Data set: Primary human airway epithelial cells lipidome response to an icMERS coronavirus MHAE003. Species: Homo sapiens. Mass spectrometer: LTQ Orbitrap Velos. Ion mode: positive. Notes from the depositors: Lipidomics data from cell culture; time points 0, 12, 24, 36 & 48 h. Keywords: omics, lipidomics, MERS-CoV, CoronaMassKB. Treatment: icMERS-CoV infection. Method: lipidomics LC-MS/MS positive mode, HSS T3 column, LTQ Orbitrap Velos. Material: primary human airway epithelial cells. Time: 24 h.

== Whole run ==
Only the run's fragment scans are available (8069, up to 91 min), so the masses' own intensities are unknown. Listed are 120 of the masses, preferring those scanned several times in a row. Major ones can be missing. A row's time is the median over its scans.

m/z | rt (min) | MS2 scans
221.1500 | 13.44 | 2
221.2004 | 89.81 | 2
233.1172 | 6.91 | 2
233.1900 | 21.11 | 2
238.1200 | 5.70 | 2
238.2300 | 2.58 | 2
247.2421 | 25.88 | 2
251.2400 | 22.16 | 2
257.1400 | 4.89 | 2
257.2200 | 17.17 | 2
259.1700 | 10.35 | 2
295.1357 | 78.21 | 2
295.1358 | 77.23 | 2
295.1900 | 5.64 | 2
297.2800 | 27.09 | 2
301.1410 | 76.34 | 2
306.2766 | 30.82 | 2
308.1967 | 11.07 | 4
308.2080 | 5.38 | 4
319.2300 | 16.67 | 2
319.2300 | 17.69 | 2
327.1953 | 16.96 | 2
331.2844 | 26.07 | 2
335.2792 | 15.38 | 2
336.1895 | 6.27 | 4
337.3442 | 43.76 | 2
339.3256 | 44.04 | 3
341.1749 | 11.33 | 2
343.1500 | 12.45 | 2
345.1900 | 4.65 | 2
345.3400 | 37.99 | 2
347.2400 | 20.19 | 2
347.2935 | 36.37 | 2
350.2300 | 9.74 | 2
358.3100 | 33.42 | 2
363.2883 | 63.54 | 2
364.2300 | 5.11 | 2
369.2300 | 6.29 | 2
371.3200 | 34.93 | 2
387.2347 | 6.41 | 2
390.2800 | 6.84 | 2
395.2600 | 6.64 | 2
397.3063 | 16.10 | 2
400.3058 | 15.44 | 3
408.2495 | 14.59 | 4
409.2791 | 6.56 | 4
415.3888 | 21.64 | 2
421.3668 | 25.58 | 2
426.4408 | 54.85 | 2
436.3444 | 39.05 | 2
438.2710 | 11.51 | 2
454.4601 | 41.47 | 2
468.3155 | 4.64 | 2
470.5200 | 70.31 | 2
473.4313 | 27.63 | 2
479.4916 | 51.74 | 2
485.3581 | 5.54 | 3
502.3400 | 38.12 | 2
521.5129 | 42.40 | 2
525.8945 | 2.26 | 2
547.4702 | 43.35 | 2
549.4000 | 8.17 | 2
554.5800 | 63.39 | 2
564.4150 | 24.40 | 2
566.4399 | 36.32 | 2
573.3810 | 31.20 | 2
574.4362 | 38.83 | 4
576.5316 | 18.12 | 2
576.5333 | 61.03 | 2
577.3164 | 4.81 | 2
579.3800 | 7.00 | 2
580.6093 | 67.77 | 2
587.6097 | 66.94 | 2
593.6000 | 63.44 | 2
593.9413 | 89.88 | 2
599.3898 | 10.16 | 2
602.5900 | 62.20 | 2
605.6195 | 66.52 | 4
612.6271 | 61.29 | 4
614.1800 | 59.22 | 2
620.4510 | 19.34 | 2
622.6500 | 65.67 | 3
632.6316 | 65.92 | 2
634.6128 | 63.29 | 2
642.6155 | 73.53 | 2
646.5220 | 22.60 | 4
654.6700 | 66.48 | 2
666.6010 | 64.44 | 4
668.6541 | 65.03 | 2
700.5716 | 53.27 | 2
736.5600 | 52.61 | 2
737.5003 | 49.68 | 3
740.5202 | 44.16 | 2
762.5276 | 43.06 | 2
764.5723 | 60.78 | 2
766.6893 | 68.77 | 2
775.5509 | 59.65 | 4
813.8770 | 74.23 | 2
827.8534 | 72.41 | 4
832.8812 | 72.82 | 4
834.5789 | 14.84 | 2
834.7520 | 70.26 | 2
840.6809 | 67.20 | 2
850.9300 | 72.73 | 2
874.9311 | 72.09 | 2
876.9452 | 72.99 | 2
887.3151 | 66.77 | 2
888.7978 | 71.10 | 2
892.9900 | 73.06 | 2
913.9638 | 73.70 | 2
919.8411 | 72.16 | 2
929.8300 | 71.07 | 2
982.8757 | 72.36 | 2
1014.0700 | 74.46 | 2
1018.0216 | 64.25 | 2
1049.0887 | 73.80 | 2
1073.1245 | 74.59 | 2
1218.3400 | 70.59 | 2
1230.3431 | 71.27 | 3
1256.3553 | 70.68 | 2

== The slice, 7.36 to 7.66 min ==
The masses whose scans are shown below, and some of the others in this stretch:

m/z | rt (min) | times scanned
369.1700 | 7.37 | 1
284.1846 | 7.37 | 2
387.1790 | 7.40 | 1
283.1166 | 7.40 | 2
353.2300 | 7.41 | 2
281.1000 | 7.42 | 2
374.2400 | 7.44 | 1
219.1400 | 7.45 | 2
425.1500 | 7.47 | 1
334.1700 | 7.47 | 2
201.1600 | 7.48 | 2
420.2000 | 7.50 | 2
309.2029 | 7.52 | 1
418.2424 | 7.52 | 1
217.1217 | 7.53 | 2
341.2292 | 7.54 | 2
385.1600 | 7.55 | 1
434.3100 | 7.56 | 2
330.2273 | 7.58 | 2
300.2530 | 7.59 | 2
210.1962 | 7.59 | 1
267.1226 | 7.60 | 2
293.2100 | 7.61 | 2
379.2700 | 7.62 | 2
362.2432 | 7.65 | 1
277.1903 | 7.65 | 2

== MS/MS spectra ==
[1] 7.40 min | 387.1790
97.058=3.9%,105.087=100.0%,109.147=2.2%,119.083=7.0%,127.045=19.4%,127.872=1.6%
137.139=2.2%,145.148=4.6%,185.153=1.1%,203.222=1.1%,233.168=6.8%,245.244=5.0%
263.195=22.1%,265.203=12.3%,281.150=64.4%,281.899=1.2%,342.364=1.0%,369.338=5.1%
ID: Ion formula probably C22H27O6+. This ion alone may not settle the call. Much of the strong signal is not assigned to this ion.

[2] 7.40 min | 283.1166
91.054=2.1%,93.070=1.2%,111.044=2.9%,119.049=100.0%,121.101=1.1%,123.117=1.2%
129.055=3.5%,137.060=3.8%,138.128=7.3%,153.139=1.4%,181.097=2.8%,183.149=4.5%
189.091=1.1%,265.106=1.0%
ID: Ion C14H19O6+, likely [M+H]+ of C14H18O6; structure open. Class: Benzene and substituted derivatives.

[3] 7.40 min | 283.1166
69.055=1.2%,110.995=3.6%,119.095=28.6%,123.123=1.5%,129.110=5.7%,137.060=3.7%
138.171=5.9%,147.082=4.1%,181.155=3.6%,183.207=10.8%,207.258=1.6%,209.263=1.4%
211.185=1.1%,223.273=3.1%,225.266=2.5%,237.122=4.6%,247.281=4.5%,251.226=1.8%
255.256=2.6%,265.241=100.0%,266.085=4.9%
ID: Composition C14H19O6+; not identified further. A better scan would help confirm this. Much of the strong signal is not assigned to this ion.

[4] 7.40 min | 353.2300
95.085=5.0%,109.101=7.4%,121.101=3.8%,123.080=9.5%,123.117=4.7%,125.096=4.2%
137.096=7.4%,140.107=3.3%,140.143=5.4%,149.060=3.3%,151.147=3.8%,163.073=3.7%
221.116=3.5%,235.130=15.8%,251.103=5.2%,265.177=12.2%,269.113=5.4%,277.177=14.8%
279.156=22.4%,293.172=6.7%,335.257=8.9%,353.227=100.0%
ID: By mass alone: 140.143 C9H18N+, 123.117 C9H15+, 121.101 C9H13+, 109.101 C8H13+, 95.085 C7H11+.

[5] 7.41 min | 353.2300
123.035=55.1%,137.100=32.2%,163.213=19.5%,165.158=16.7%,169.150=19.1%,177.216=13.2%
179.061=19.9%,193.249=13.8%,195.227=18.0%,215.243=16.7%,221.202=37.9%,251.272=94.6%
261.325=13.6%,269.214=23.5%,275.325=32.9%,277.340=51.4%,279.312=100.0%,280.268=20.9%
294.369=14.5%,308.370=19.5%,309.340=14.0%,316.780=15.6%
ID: Ion formula probably C20H33O5+. A better scan would help confirm this. Much of the strong signal is not assigned to this ion.

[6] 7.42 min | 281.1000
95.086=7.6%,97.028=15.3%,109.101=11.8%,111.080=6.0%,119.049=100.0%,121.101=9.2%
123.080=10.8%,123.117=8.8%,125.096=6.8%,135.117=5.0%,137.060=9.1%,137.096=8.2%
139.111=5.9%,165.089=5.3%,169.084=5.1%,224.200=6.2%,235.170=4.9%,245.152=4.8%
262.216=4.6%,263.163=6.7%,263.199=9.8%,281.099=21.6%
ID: Assigned product ions: 137.060 C8H9O2+, 123.080 C8H11O+, 121.101 C9H13+, 119.049 C8H7O+, 109.101 C8H13+, 97.028 C5H5O2+. Composition C14H17O6+; not identified further.

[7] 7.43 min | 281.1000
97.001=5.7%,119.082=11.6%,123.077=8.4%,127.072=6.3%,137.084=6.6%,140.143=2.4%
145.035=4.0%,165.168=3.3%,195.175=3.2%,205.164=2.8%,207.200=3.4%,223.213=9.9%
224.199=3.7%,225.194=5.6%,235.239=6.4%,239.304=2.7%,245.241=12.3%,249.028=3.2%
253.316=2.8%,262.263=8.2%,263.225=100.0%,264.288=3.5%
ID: Composition C14H17O6+; not identified further. A better scan would help confirm this. Much of the strong signal is not assigned to this ion.

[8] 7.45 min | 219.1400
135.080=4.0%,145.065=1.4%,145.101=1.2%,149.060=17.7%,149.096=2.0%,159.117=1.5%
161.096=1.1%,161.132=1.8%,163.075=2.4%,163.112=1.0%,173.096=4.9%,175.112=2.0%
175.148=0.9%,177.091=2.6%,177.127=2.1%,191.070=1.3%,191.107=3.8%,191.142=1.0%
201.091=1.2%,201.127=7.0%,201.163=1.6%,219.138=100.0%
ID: Assigned ions: 201.127 C14H17O+, 149.060 C9H9O2+. Ion C14H19O2+, likely [M+H]+ of C14H18O2; structure open.

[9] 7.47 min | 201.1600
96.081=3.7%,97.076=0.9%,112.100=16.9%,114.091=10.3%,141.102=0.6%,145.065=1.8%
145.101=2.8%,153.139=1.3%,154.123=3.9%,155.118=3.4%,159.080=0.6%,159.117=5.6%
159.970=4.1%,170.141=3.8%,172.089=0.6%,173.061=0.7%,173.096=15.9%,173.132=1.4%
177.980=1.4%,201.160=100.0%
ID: Ion formula probably C10H21N2O2+. A better scan would help confirm this.

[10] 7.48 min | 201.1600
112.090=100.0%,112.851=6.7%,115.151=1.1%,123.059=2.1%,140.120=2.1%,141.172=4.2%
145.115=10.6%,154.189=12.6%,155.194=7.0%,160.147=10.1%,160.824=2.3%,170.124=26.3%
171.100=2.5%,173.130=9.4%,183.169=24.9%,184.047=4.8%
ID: Ion formula probably C10H21N2O2+. A better scan would help confirm this. Much of the strong signal is not assigned to this ion.

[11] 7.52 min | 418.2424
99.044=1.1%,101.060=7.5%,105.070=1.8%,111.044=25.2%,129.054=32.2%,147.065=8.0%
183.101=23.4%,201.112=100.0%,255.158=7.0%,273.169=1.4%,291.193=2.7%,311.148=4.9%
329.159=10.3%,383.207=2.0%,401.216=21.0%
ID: Composition C20H36NO8+; not identified further.

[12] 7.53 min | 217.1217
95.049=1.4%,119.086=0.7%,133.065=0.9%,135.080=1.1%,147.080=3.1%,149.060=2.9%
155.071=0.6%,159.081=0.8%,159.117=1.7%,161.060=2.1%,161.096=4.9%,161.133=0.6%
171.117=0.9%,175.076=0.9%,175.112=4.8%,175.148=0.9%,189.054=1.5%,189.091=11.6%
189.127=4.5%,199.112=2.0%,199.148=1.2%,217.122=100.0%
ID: Composition C14H17O2+; not identified further.

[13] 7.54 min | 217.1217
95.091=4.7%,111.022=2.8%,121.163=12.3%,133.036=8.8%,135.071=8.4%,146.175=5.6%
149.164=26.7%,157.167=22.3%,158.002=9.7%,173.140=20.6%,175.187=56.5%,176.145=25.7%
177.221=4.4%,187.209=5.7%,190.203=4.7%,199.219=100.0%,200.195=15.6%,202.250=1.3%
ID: Ion formula probably C14H17O2+. A better scan would help confirm this. Much of the strong signal is not assigned to this ion.

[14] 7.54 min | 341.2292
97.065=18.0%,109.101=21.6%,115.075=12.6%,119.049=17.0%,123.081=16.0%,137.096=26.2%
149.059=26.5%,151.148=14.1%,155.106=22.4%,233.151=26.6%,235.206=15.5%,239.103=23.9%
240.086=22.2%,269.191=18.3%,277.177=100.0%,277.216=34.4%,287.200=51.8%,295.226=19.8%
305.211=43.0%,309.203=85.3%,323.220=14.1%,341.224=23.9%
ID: Precursor loses H2O to 323.220, CH4O to 309.203. By mass alone: 151.148 C11H19+, 109.101 C8H13+.

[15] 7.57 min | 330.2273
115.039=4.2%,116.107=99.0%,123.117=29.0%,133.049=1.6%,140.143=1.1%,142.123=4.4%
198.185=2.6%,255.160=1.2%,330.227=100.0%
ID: Ion C17H32NO5+, likely [M+H]+ of C17H31NO5; structure open.
Chance of each structure for C17H31NO5 [M+H]+:
COCCN1C(C)(C)CC(OC(=O)CCCC(=O)O)CC1(C)C (in silico) (0.09)
COCCN1C(C)(C)CC(OC(=O)CCC(=O)OC)CC1(C)C (in silico) (0.06)
none of these (0.85)

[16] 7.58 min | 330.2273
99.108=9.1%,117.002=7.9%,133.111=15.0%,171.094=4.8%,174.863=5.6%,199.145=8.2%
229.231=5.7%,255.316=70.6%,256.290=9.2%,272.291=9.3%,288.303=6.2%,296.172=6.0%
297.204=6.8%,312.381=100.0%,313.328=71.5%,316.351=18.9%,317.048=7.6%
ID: Composition C17H32NO5+; not identified further. A better scan would help confirm this. Much of the strong signal is not assigned to this ion.

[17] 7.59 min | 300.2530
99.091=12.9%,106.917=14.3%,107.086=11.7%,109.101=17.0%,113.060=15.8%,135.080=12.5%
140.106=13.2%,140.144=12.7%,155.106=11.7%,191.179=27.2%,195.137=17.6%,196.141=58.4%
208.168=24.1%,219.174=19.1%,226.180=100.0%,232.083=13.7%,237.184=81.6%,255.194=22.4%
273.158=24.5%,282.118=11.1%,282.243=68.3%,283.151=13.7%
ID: Assigned ions: 282.243 C17H32NO2+, 237.184 C15H25O2+, 226.180 C13H24NO2+. Ion C17H34NO3+, likely [M+H]+ of C17H33NO3; structure open.

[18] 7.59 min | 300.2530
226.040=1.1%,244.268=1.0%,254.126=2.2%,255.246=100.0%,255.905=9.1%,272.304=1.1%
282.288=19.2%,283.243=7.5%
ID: Ion formula probably C17H34NO3+. Much of the strong signal is not assigned to this ion.

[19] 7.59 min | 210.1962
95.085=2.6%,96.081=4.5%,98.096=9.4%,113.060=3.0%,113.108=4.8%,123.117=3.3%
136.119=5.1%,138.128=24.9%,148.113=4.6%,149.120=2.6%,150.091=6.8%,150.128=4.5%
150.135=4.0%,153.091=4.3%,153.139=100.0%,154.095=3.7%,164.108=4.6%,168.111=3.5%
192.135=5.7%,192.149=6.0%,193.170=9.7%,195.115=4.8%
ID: Ion formula probably C12H24N3+.
Chance of each structure for C12H23N3 [M+H]+:
CC12CN3CC(C)(CN(C1)C3(C)C)C2N (0.05)
CC(C)C12CN3CN(CC(C)(C3)C1N)C2 (0.04)
CCCC12CN3CN(CC(C)(C3)C1N)C2 (0.03)
none of these (0.88)

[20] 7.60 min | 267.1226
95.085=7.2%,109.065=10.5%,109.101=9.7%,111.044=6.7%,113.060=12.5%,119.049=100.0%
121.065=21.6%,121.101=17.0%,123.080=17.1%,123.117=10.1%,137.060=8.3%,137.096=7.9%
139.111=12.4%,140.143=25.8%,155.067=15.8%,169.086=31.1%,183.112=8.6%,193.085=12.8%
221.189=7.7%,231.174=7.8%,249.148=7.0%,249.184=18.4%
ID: Ion formula probably C14H19O5+.

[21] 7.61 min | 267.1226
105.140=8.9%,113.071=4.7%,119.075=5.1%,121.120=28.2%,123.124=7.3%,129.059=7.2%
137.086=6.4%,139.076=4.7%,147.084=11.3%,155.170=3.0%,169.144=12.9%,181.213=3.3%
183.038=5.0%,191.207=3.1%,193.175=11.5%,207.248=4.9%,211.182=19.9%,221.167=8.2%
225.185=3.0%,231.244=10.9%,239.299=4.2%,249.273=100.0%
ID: Ion formula probably C14H19O5+. A better scan would help confirm this. Much of the strong signal is not assigned to this ion.

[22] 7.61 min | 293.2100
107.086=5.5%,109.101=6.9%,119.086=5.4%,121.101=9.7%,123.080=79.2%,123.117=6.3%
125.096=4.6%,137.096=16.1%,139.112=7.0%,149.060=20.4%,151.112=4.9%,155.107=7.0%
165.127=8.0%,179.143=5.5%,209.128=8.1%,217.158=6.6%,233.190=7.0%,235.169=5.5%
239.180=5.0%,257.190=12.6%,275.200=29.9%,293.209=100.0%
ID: Composition C18H29O3+; not identified further.

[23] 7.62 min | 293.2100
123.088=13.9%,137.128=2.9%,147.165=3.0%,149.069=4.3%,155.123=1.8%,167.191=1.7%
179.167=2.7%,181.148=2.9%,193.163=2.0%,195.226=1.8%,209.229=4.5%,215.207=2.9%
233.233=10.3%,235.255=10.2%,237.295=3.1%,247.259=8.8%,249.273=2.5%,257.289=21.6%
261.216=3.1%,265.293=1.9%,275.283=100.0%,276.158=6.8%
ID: Composition C18H29O3+; not identified further. A better scan would help confirm this. Much of the strong signal is not assigned to this ion.

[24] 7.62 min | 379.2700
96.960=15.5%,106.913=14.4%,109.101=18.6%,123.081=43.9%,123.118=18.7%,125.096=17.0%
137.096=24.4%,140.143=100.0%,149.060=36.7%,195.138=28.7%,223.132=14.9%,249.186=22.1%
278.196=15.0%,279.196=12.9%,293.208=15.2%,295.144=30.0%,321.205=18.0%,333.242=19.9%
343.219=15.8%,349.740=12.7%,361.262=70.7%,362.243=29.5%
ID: Fragments: 361.262 C20H33N4O2+, 140.143 C9H18N+, 123.081 C8H11O+. Ion formula probably C20H35N4O3+.

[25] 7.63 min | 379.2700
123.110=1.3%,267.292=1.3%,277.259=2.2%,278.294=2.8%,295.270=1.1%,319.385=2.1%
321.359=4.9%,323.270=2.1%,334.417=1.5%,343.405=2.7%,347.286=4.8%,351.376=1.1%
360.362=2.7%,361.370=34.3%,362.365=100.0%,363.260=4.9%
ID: Ion formula probably C20H35N4O3+. A better scan would help confirm this. Much of the strong signal is not assigned to this ion.

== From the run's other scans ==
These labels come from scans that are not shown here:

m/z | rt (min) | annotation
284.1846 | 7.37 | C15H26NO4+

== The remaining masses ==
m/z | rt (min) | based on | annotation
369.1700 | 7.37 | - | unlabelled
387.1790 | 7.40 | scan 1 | tentatively C22H27O6+ (the spectrum may be mixed)
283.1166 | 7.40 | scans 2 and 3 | probably C14H18O6 [M+H]+
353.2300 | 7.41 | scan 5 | tentatively C20H33O5+ (the spectrum may be mixed)
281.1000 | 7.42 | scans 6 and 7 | C14H17O6+
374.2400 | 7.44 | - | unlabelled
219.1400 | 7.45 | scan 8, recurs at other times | probably C14H18O2 [M+H]+ (perhaps background, or a peak's tail)
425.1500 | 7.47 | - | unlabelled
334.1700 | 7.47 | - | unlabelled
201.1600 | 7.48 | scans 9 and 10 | tentatively C10H21N2O2+
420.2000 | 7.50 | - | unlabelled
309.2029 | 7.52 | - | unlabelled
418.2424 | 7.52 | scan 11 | C20H36NO8+
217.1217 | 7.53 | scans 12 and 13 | C14H17O2+
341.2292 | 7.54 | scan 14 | unlabelled
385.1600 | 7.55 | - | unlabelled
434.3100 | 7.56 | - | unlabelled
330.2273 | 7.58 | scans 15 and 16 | probably C17H31NO5 [M+H]+
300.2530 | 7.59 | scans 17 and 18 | probably C17H33NO3 [M+H]+
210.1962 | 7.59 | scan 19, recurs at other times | tentatively C12H24N3+ (perhaps background, or a peak's tail)
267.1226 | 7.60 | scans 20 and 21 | tentatively C14H19O5+
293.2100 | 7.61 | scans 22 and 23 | C18H29O3+
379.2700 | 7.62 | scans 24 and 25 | tentatively C20H35N4O3+
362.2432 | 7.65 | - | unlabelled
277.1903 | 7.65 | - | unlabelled